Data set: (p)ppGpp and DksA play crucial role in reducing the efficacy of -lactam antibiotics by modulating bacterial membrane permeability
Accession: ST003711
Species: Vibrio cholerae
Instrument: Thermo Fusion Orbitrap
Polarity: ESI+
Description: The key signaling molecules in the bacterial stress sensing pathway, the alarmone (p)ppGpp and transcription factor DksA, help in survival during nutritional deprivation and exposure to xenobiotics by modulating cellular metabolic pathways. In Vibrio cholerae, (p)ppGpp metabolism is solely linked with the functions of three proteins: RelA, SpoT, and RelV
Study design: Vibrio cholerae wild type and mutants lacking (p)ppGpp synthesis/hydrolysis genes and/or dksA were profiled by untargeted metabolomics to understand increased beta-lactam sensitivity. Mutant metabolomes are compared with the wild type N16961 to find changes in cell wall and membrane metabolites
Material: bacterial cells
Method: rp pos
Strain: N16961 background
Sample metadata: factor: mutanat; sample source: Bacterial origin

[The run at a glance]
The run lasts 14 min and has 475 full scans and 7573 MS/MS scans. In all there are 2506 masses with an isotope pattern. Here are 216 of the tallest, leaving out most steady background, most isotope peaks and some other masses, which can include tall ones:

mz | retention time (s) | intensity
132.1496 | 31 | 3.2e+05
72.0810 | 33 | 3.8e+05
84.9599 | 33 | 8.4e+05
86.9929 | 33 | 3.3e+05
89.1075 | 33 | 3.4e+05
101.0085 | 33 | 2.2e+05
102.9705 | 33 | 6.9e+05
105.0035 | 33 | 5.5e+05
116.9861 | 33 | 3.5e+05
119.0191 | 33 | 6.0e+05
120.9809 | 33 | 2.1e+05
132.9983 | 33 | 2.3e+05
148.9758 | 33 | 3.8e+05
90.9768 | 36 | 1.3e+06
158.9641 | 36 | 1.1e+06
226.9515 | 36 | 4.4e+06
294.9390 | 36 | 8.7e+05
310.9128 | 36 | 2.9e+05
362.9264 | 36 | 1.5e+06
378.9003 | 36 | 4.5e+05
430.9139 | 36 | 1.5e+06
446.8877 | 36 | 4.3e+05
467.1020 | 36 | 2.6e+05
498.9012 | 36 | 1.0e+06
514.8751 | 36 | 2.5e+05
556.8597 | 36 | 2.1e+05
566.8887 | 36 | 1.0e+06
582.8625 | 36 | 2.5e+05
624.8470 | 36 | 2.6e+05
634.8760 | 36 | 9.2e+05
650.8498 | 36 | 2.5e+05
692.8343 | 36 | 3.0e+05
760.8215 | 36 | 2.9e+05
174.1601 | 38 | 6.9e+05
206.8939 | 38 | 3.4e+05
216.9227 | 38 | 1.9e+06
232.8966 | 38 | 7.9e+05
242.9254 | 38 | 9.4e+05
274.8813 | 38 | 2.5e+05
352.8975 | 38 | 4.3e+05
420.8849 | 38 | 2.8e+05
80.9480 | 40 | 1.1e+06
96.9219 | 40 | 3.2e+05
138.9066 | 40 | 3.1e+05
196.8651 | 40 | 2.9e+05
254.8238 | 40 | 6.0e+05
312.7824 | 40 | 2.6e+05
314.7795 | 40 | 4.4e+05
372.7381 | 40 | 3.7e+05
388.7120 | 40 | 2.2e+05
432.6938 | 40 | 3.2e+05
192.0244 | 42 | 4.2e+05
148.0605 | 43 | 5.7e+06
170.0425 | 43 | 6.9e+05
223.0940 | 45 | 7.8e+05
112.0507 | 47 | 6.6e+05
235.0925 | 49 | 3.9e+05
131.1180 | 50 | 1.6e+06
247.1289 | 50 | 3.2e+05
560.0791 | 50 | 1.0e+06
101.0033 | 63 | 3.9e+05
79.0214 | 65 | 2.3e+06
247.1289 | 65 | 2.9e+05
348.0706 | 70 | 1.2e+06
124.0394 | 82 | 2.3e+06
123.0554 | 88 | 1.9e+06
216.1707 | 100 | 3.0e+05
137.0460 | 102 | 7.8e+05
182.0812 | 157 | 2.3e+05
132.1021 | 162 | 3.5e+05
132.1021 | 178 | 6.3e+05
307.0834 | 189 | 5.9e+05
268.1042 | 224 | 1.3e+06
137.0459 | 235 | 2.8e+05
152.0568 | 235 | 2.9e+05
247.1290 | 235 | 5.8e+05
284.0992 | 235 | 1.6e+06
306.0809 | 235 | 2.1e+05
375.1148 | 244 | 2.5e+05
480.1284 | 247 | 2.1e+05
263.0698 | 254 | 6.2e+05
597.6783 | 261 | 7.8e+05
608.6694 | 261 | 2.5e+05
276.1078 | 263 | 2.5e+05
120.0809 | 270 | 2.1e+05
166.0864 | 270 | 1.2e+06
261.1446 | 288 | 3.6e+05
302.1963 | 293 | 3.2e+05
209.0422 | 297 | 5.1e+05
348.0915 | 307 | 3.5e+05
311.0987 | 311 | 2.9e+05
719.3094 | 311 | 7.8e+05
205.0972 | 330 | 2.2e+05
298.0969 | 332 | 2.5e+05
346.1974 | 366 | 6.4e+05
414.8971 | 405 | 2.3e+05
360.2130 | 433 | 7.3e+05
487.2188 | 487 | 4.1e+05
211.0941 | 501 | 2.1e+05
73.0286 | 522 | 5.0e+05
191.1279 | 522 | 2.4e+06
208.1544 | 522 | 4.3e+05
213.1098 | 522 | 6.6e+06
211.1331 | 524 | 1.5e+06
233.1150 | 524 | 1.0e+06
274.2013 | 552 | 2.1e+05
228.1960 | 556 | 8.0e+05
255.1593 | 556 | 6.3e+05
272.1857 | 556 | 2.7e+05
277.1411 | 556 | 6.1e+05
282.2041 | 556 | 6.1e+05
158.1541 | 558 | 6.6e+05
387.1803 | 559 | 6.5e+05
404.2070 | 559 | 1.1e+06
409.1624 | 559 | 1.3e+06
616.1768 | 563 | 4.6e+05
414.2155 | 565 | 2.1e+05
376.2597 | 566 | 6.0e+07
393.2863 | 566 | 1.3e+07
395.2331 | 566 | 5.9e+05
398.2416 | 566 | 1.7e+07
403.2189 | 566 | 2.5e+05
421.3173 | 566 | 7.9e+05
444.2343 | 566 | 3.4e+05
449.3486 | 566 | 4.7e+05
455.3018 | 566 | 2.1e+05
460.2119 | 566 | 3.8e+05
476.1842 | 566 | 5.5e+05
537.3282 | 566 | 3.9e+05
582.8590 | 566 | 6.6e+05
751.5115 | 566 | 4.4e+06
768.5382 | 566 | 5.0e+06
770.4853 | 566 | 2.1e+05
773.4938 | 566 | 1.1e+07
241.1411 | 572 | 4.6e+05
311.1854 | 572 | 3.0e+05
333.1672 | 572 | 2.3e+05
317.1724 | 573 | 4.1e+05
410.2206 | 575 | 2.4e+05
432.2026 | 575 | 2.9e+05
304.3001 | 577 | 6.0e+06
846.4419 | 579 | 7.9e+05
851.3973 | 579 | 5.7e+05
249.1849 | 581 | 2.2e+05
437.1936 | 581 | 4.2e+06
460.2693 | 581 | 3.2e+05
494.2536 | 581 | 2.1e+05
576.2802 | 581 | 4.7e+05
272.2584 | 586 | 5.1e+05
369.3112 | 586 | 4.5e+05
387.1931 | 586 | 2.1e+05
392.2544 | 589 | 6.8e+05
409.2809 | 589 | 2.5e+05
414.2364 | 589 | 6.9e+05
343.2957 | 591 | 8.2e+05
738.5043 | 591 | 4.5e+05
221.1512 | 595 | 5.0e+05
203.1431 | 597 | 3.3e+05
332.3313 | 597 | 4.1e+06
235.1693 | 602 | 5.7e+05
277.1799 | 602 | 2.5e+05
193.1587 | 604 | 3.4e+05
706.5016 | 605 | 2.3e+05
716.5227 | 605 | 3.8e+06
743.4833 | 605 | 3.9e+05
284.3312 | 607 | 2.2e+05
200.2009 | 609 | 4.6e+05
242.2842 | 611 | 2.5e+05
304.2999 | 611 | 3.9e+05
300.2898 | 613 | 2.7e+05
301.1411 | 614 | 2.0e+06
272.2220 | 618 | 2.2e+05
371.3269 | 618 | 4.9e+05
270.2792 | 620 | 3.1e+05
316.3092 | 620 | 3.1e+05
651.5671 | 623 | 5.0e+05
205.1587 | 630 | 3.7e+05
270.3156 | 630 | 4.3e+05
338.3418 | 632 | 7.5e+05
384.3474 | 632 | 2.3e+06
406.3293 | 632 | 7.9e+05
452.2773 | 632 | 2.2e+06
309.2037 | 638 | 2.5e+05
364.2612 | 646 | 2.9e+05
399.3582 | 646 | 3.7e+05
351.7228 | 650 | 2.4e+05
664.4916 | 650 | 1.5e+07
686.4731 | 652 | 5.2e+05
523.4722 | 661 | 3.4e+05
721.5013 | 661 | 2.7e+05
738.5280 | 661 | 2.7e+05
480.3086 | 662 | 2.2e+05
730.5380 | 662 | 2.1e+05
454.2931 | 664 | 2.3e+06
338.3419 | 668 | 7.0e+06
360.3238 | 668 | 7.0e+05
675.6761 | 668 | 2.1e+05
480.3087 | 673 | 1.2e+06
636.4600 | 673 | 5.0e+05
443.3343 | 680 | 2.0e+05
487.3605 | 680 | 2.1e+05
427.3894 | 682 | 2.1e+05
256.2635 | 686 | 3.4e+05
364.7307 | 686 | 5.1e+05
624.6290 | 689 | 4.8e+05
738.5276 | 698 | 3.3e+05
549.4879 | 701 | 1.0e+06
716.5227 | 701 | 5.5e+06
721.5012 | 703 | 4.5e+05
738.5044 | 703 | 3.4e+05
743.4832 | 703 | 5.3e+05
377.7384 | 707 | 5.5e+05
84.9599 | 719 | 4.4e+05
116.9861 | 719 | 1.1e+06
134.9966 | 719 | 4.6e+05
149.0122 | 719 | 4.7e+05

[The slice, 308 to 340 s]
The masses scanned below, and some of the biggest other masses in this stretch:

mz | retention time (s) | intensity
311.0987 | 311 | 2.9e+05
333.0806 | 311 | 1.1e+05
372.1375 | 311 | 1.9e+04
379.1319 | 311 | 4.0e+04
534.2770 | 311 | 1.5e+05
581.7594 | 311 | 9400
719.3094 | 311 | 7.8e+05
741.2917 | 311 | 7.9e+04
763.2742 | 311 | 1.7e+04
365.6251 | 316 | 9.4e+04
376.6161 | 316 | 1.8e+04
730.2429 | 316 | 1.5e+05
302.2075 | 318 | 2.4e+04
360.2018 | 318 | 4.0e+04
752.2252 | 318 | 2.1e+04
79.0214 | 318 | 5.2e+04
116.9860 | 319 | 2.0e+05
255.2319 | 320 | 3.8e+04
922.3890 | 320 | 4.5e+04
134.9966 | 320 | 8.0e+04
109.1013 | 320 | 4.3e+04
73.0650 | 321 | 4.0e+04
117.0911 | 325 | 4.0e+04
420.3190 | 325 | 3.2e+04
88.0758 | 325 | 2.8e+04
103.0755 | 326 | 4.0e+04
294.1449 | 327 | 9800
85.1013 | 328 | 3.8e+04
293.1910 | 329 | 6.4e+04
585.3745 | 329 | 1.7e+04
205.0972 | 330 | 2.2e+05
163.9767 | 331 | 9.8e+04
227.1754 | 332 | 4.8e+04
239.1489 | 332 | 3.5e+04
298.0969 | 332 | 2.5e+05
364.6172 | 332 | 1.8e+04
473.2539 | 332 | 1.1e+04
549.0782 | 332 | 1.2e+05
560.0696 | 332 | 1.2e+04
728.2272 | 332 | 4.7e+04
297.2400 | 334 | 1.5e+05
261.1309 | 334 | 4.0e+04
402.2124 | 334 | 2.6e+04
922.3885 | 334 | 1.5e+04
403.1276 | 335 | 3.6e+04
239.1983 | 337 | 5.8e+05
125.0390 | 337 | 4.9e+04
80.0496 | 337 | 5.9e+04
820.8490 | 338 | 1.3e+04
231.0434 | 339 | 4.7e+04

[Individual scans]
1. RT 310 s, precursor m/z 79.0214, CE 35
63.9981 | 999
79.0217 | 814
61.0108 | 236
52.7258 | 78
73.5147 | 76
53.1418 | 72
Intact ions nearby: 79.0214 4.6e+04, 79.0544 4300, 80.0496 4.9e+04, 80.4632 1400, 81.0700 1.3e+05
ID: C2H6OS, seen as [M+H]+; assigned to Dimethyl sulfoxide, C[S+](C)[O-]. Estimated probability 0.90.
Chance of each structure for C2H6OS [M+H]+: Dimethyl sulfoxide, C[S+](C)[O-], p=0.90; other, p=0.10
Fragment ions: 61.0108 = C2H5S+ (H2O lost); 79.0217 = C2H7OS+ (precursor)

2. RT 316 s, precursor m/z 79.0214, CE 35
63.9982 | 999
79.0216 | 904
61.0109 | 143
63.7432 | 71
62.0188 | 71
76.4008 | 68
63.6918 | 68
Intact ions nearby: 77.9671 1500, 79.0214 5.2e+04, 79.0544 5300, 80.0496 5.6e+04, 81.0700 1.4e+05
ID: C2H6OS, seen as [M+H]+; assigned to Dimethyl sulfoxide, C[S+](C)[O-]. Estimated probability 0.90.
Chance of each structure for C2H6OS [M+H]+: Dimethyl sulfoxide, C[S+](C)[O-], p=0.90; other, p=0.10
Fragment ions: 61.0109 = C2H5S+ (H2O lost); 79.0216 = C2H7OS+ (precursor)

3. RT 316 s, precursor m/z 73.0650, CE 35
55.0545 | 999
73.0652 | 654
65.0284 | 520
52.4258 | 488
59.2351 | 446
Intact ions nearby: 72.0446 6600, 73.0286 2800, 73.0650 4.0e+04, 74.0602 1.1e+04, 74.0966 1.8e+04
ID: Likely formula C4H8O ([M+H]+, ion C4H9O+).

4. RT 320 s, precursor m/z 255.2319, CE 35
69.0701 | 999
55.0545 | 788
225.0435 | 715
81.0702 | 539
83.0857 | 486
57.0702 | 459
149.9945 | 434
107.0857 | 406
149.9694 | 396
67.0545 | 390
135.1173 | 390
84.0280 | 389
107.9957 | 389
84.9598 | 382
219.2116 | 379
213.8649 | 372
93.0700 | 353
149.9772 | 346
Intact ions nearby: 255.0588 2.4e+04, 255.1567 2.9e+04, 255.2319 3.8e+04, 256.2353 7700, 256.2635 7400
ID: Likely formula C16H30O2 ([M+H]+, ion C16H31O2+). Estimated probability 0.76. The spectrum may be mixed.
Fragment ions: 55.0545 = C4H7+; 57.0702 = C4H9+ (C12H22O2 lost); 67.0545 = C5H7+ (C11H24O2 lost); 69.0701 = C5H9+ (C11H22O2 lost); 81.0702 = C6H9+ (C10H22O2 lost); 83.0857 = C6H11+ (C10H20O2 lost); 93.0700 = C7H9+; 107.0857 = C8H11+; 135.1173 = C10H15+; 219.2116 = C16H27+ (2 H2O lost)

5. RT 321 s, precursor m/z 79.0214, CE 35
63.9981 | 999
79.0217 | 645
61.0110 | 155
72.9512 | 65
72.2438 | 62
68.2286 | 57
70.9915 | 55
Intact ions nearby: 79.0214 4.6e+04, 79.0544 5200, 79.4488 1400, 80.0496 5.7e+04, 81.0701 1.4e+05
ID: [M+H]+ of C2H6OS; probably Dimethyl sulfoxide, C[S+](C)[O-] or a near isomer. Estimated probability 0.81.
Chance of each structure for C2H6OS [M+H]+: Dimethyl sulfoxide, C[S+](C)[O-], p=0.48; 2-Mercaptoethanol, OCCS, p=0.13; other, p=0.39
Fragment ions: 61.0110 = C2H5S+ (H2O lost); 79.0217 = C2H7OS+ (precursor)

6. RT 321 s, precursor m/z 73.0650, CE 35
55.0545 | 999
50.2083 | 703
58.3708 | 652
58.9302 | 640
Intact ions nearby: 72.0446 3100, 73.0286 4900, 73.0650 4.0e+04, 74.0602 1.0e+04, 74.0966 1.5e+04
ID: The ion is C4H9O+. A better scan would help confirm this. Much of the strong signal is not assigned to this ion.

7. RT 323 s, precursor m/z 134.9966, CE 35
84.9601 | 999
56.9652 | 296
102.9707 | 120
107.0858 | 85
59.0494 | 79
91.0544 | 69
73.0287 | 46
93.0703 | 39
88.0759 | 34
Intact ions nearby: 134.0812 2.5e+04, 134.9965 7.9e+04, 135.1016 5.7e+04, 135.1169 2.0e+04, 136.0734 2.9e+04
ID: Reads as inorganic or metal-containing ion. Estimated probability 0.80. The spectrum may be mixed.

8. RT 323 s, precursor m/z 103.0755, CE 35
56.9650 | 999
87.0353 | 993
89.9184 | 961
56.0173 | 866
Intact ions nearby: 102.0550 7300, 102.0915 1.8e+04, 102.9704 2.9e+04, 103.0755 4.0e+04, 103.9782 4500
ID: Likely formula C5H10O2 ([M+H]+, ion C5H11O2+). Much of the strong signal is not assigned to this ion.

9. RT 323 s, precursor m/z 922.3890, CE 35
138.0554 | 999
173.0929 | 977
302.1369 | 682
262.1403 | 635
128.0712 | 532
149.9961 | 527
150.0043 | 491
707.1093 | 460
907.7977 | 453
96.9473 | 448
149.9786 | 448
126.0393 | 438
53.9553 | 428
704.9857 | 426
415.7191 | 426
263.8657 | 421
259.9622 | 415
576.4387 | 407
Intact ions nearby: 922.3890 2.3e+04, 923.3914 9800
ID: [M+H]+ of C37H59N7O20; probably (NAG)(anNAM)-AemA, CC(=O)NC1C(OC2C3COC(O3)C(NC(C)=O)C2OC(C)C(=O)NC(C)C(=O)NC(CCC(=O)NC(CCCC(N)C(=O)O)C(=O)NC(C)C(=O)O)C(=O)O)OC(CO)C(O)C1O or a near isomer. Estimated probability 0.71.
Chance of each structure for C37H59N7O20 [M+H]+: (NAG)(anNAM)-AemA, CC(=O)NC1C(OC2C3COC(O3)C(NC(C)=O)C2OC(C)C(=O)NC(C)C(=O)NC(CCC(=O)NC(CCCC(N)C(=O)O)C(=O)NC(C)C(=O)O)C(=O)O)OC(CO)C(O)C1O, p=0.44; CC(=O)NC1C(OC2C3COC(O3)C(NC(C)=O)C2OC(C)C(=O)NC(C)C(=O)NC(CCC(=O)O)C(=O)NC(CCCC(N)C(=O)O)C(=O)NC(C)C(=O)O)OC(CO)C(O)C1O, p=0.03; CC(=O)NC1C(OC2C3COC(O3)C(NC(C)=O)C2OC(C)C(=O)NC(C)C(=O)NC(CCC(=O)O)C(=O)NC(CCCC(N)C(=O)NC(C)C(=O)O)C(=O)O)OC(CO)C(O)C1O, p=0.03; other, p=0.50
Fragment ions: 128.0712 = C6H10NO2+; 138.0554 = C7H8NO2+; 150.0043 = C3H4NO6+; 173.0929 = C7H13N2O3+; 262.1403 = C10H20N3O5+; 576.4387 = C33H58N3O5+

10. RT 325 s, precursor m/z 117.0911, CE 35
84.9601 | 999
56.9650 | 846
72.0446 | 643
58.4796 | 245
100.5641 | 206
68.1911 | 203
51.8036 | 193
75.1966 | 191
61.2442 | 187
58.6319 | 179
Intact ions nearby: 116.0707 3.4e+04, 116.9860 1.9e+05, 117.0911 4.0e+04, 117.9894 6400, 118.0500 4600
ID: Likely formula C6H12O2 ([M+H]+, ion C6H13O2+). Much of the strong signal is not assigned to this ion. The spectrum may be mixed.

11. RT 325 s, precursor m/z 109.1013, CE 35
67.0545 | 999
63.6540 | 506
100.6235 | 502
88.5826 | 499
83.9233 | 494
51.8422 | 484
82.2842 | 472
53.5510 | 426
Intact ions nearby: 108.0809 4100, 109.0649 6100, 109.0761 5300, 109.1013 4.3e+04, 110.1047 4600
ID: The ion is C8H13+. A better scan would help confirm this. Much of the strong signal is not assigned to this ion.

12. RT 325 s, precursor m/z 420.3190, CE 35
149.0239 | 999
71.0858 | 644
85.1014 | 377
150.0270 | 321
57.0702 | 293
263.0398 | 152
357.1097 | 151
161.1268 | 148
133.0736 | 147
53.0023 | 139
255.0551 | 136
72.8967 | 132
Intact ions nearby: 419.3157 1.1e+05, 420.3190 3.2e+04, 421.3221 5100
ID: [M+H]+ of C26H42O4; a weak lead is Diisononyl phthalate, CC(C)CCCCCCOC(=O)c1ccccc1C(=O)OCCCCCCC(C)C or something close to it. Estimated probability 0.54. Class: Benzene and substituted derivatives. What was isolated is the M+1 isotope of that ion.

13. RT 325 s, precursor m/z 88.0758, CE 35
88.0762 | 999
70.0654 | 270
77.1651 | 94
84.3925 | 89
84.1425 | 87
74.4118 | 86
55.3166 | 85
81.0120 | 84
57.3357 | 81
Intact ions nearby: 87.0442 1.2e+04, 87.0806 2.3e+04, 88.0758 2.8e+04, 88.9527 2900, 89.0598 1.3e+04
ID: The ion is C4H10NO+. A better scan would help confirm this.

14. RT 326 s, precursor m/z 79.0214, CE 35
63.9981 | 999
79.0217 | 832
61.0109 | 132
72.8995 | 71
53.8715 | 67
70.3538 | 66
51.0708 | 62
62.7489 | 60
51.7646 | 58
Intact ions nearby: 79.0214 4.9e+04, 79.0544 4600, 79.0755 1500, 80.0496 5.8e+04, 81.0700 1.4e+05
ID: [M+H]+ of C2H6OS; probably Dimethyl sulfoxide, C[S+](C)[O-] or a near isomer. Estimated probability 0.88. Class: Sulfoxides.
Chance of each structure for C2H6OS [M+H]+: Dimethyl sulfoxide, C[S+](C)[O-], p=0.44; 2-Mercaptoethanol, OCCS, p=0.04; other, p=0.52
Fragment ions: 61.0109 = C2H5S+ (H2O lost); 79.0217 = C2H7OS+ (precursor)

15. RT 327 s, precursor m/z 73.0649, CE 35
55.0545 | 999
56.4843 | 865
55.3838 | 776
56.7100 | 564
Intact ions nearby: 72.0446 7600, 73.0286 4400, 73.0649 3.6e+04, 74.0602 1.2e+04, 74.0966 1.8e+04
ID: The ion is C4H9O+. A better scan would help confirm this. Much of the strong signal is not assigned to this ion.

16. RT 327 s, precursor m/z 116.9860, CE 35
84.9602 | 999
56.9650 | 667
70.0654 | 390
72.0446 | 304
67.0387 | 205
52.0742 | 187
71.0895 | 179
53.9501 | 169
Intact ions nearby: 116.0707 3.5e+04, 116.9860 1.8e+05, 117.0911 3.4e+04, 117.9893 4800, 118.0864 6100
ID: Reads as inorganic or metal-containing ion. A better scan would help confirm this. Estimated probability 0.78.

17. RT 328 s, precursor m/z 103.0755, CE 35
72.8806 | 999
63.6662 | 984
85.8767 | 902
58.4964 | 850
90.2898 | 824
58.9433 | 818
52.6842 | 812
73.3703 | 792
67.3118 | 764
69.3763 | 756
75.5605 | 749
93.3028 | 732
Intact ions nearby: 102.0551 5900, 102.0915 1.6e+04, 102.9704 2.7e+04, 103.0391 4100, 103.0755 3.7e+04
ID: Likely formula C5H10O2 ([M+H]+, ion C5H11O2+). Much of the strong signal is not assigned to this ion.

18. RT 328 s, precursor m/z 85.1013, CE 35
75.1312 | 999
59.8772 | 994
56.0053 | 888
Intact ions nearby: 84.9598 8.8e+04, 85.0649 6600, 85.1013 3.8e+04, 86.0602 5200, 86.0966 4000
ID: The ion is C6H13+. May be an in-source fragment. Much of the strong signal is not assigned to this ion. The spectrum may be mixed.

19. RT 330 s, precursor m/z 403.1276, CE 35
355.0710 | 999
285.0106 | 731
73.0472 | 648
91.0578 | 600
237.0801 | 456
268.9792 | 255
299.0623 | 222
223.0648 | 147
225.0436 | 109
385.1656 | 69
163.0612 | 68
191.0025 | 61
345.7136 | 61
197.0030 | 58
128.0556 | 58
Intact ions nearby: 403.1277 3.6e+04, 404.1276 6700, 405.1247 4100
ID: Reads as siloxane background ion. Estimated probability 0.95.

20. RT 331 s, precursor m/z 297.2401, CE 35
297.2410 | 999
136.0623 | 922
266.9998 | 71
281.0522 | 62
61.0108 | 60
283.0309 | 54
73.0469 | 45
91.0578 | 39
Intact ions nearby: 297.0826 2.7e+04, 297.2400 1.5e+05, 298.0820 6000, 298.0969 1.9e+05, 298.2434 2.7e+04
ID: Reads as siloxane background ion. A better scan would help confirm this. Estimated probability 0.93.

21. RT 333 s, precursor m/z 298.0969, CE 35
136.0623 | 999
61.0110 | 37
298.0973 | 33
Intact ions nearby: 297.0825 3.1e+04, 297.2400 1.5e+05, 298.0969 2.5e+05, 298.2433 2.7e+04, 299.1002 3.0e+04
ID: C11H15N5O3S, seen as [M+H]+. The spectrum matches 5'-methylthioadenosine, CSCC1OC(n2cnc3c(N)ncnc32)C(O)C1O (MSI level 2). A positional isomer or stereoisomer could give the same spectrum.
Fragment ions: 61.0110 = C2H5S+; 136.0623 = C5H6N5+ protonated adenine; 298.0973 = C11H16N5O3S+ (precursor)

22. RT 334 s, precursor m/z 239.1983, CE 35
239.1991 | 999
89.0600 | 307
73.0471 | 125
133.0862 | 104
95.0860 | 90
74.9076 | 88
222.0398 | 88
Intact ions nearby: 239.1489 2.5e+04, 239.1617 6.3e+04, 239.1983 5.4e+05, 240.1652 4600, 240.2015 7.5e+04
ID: Best ion formula, uncertain: C13H28NaO2+. Another ion of the same compound would help confirm this.

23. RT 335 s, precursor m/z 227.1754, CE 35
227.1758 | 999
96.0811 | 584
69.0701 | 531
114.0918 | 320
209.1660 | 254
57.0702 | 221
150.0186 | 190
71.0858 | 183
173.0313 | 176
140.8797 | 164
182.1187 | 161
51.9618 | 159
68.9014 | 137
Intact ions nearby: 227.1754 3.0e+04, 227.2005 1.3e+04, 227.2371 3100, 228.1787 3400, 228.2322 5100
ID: Best ion formula, uncertain: C12H23N2O2+. Estimated probability 0.83.
Fragment ions: 57.0702 = C4H9+ (C8H14N2O2 lost); 69.0701 = C5H9+ (C7H14N2O2 lost); 71.0858 = C5H11+ (C7H12N2O2 lost); 96.0811 = C6H10N+ (C6H13NO2 lost); 114.0918 = C6H12NO+ (C6H11NO lost); 182.1187 = C10H16NO2+ (C2H7N lost); 209.1660 = C12H21N2O+ (H2O lost); 227.1758 = C12H23N2O2+ (precursor)

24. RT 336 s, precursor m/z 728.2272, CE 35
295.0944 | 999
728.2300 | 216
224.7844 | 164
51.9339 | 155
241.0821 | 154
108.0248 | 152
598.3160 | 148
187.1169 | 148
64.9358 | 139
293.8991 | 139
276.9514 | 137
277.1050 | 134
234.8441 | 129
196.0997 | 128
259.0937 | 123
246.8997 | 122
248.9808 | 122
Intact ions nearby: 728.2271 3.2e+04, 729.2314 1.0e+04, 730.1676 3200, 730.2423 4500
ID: Best ion formula, uncertain: C30H34N9O13+. A better scan would help confirm this.

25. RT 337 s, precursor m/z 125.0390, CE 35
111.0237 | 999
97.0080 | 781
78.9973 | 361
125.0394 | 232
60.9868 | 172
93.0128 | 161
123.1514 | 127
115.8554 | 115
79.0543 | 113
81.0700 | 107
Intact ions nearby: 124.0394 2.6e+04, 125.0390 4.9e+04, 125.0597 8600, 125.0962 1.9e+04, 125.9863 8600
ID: Likely aluminium adduct ion: AlC2H10O4+. Estimated probability 0.86.

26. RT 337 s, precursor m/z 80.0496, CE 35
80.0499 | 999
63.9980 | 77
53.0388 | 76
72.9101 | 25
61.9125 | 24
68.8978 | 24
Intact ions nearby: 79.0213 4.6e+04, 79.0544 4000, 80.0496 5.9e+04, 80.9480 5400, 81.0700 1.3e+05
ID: Best ion formula, uncertain: C5H6N+.

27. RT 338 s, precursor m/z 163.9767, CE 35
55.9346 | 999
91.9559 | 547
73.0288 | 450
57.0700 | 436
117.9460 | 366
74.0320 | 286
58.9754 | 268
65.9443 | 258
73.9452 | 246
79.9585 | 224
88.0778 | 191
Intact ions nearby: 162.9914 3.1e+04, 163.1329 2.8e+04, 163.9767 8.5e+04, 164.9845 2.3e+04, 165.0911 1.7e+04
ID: Likely iron adduct ion: FeC3H8O4+. Estimated probability 0.85.

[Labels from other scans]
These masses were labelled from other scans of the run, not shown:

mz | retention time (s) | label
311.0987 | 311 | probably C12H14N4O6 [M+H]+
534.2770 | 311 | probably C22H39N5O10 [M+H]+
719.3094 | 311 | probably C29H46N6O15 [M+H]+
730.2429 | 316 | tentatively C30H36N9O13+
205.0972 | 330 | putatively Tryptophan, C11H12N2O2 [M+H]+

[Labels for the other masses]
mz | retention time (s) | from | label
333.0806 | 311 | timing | probably [M+Na]+ of the molecule that gives 311.0987 (C12H14N4O6)
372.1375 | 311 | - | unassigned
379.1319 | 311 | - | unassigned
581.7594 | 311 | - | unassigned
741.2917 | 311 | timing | probably [M+Na]+ of the molecule that gives 719.3094 (C29H46N6O15)
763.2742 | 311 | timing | probably [M+2Na-H]+ of the molecule that gives 719.3094 (C29H46N6O15)
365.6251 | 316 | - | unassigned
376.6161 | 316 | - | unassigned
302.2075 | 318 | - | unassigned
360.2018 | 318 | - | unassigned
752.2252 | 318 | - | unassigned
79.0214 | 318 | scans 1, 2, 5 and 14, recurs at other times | Dimethyl sulfoxide, C2H6OS [M+H]+, usually a lab contaminant (perhaps background, or a peak's tail)
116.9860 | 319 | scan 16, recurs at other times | probably an inorganic or metal-containing ion (perhaps background, or a peak's tail)
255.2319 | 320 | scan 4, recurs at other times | probably C16H30O2 [M+H]+ (the spectrum may be mixed) (perhaps background, or a peak's tail)
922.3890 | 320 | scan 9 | likely (NAG)(anNAM)-AemA or an isomer, C37H59N7O20 [M+H]+
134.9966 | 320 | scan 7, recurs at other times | probably an inorganic or metal-containing ion (perhaps background, or a peak's tail)
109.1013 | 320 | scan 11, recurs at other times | probably C8H13+ (the spectrum may be mixed) (perhaps background, or a peak's tail)
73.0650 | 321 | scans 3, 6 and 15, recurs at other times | probably C4H8O [M+H]+ (perhaps background, or a peak's tail)
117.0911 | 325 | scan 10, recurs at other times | probably C6H12O2 [M+H]+ (the spectrum may be mixed) (perhaps background, or a peak's tail)
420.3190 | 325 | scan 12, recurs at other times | perhaps an isotope peak of C26H43O4+ (perhaps background, or a peak's tail)
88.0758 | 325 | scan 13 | probably C4H10NO+
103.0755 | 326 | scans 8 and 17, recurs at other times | probably C5H10O2 [M+H]+ (the spectrum may be mixed) (perhaps background, or a peak's tail)
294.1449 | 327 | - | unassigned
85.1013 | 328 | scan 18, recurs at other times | probably C6H13+ (the spectrum may be mixed) (perhaps background, or a peak's tail)
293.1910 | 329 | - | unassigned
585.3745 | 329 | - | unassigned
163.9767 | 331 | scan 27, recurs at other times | probably an iron adduct ion (perhaps background, or a peak's tail)
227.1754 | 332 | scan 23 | tentatively C12H23N2O2+
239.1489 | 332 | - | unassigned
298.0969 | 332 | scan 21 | putatively 5'-methylthioadenosine, C11H15N5O3S [M+H]+
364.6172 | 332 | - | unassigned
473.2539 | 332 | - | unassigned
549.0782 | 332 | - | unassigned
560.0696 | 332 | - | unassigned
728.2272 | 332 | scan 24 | tentatively C30H34N9O13+
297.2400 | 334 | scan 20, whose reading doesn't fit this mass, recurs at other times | unassigned (perhaps background, or a peak's tail)
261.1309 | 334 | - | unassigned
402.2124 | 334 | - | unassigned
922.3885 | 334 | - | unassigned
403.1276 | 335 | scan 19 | probably a siloxane background ion
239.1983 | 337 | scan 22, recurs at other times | tentatively C13H28NaO2+ (perhaps background, or a peak's tail)
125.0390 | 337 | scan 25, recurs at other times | probably an aluminium adduct ion (perhaps background, or a peak's tail)
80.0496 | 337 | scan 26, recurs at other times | tentatively C5H6N+ (perhaps background, or a peak's tail)
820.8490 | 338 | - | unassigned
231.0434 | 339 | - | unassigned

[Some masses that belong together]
- At 311 s, 3 masses probably come from one molecule, C29H46N6O15: 719.3094 [M+H]+, 741.2917 [M+Na]+ and 763.2742 [M+2Na-H]+.
- At 311 s, 2 masses probably come from one molecule, C12H14N4O6: 311.0987 [M+H]+ and 333.0806 [M+Na]+.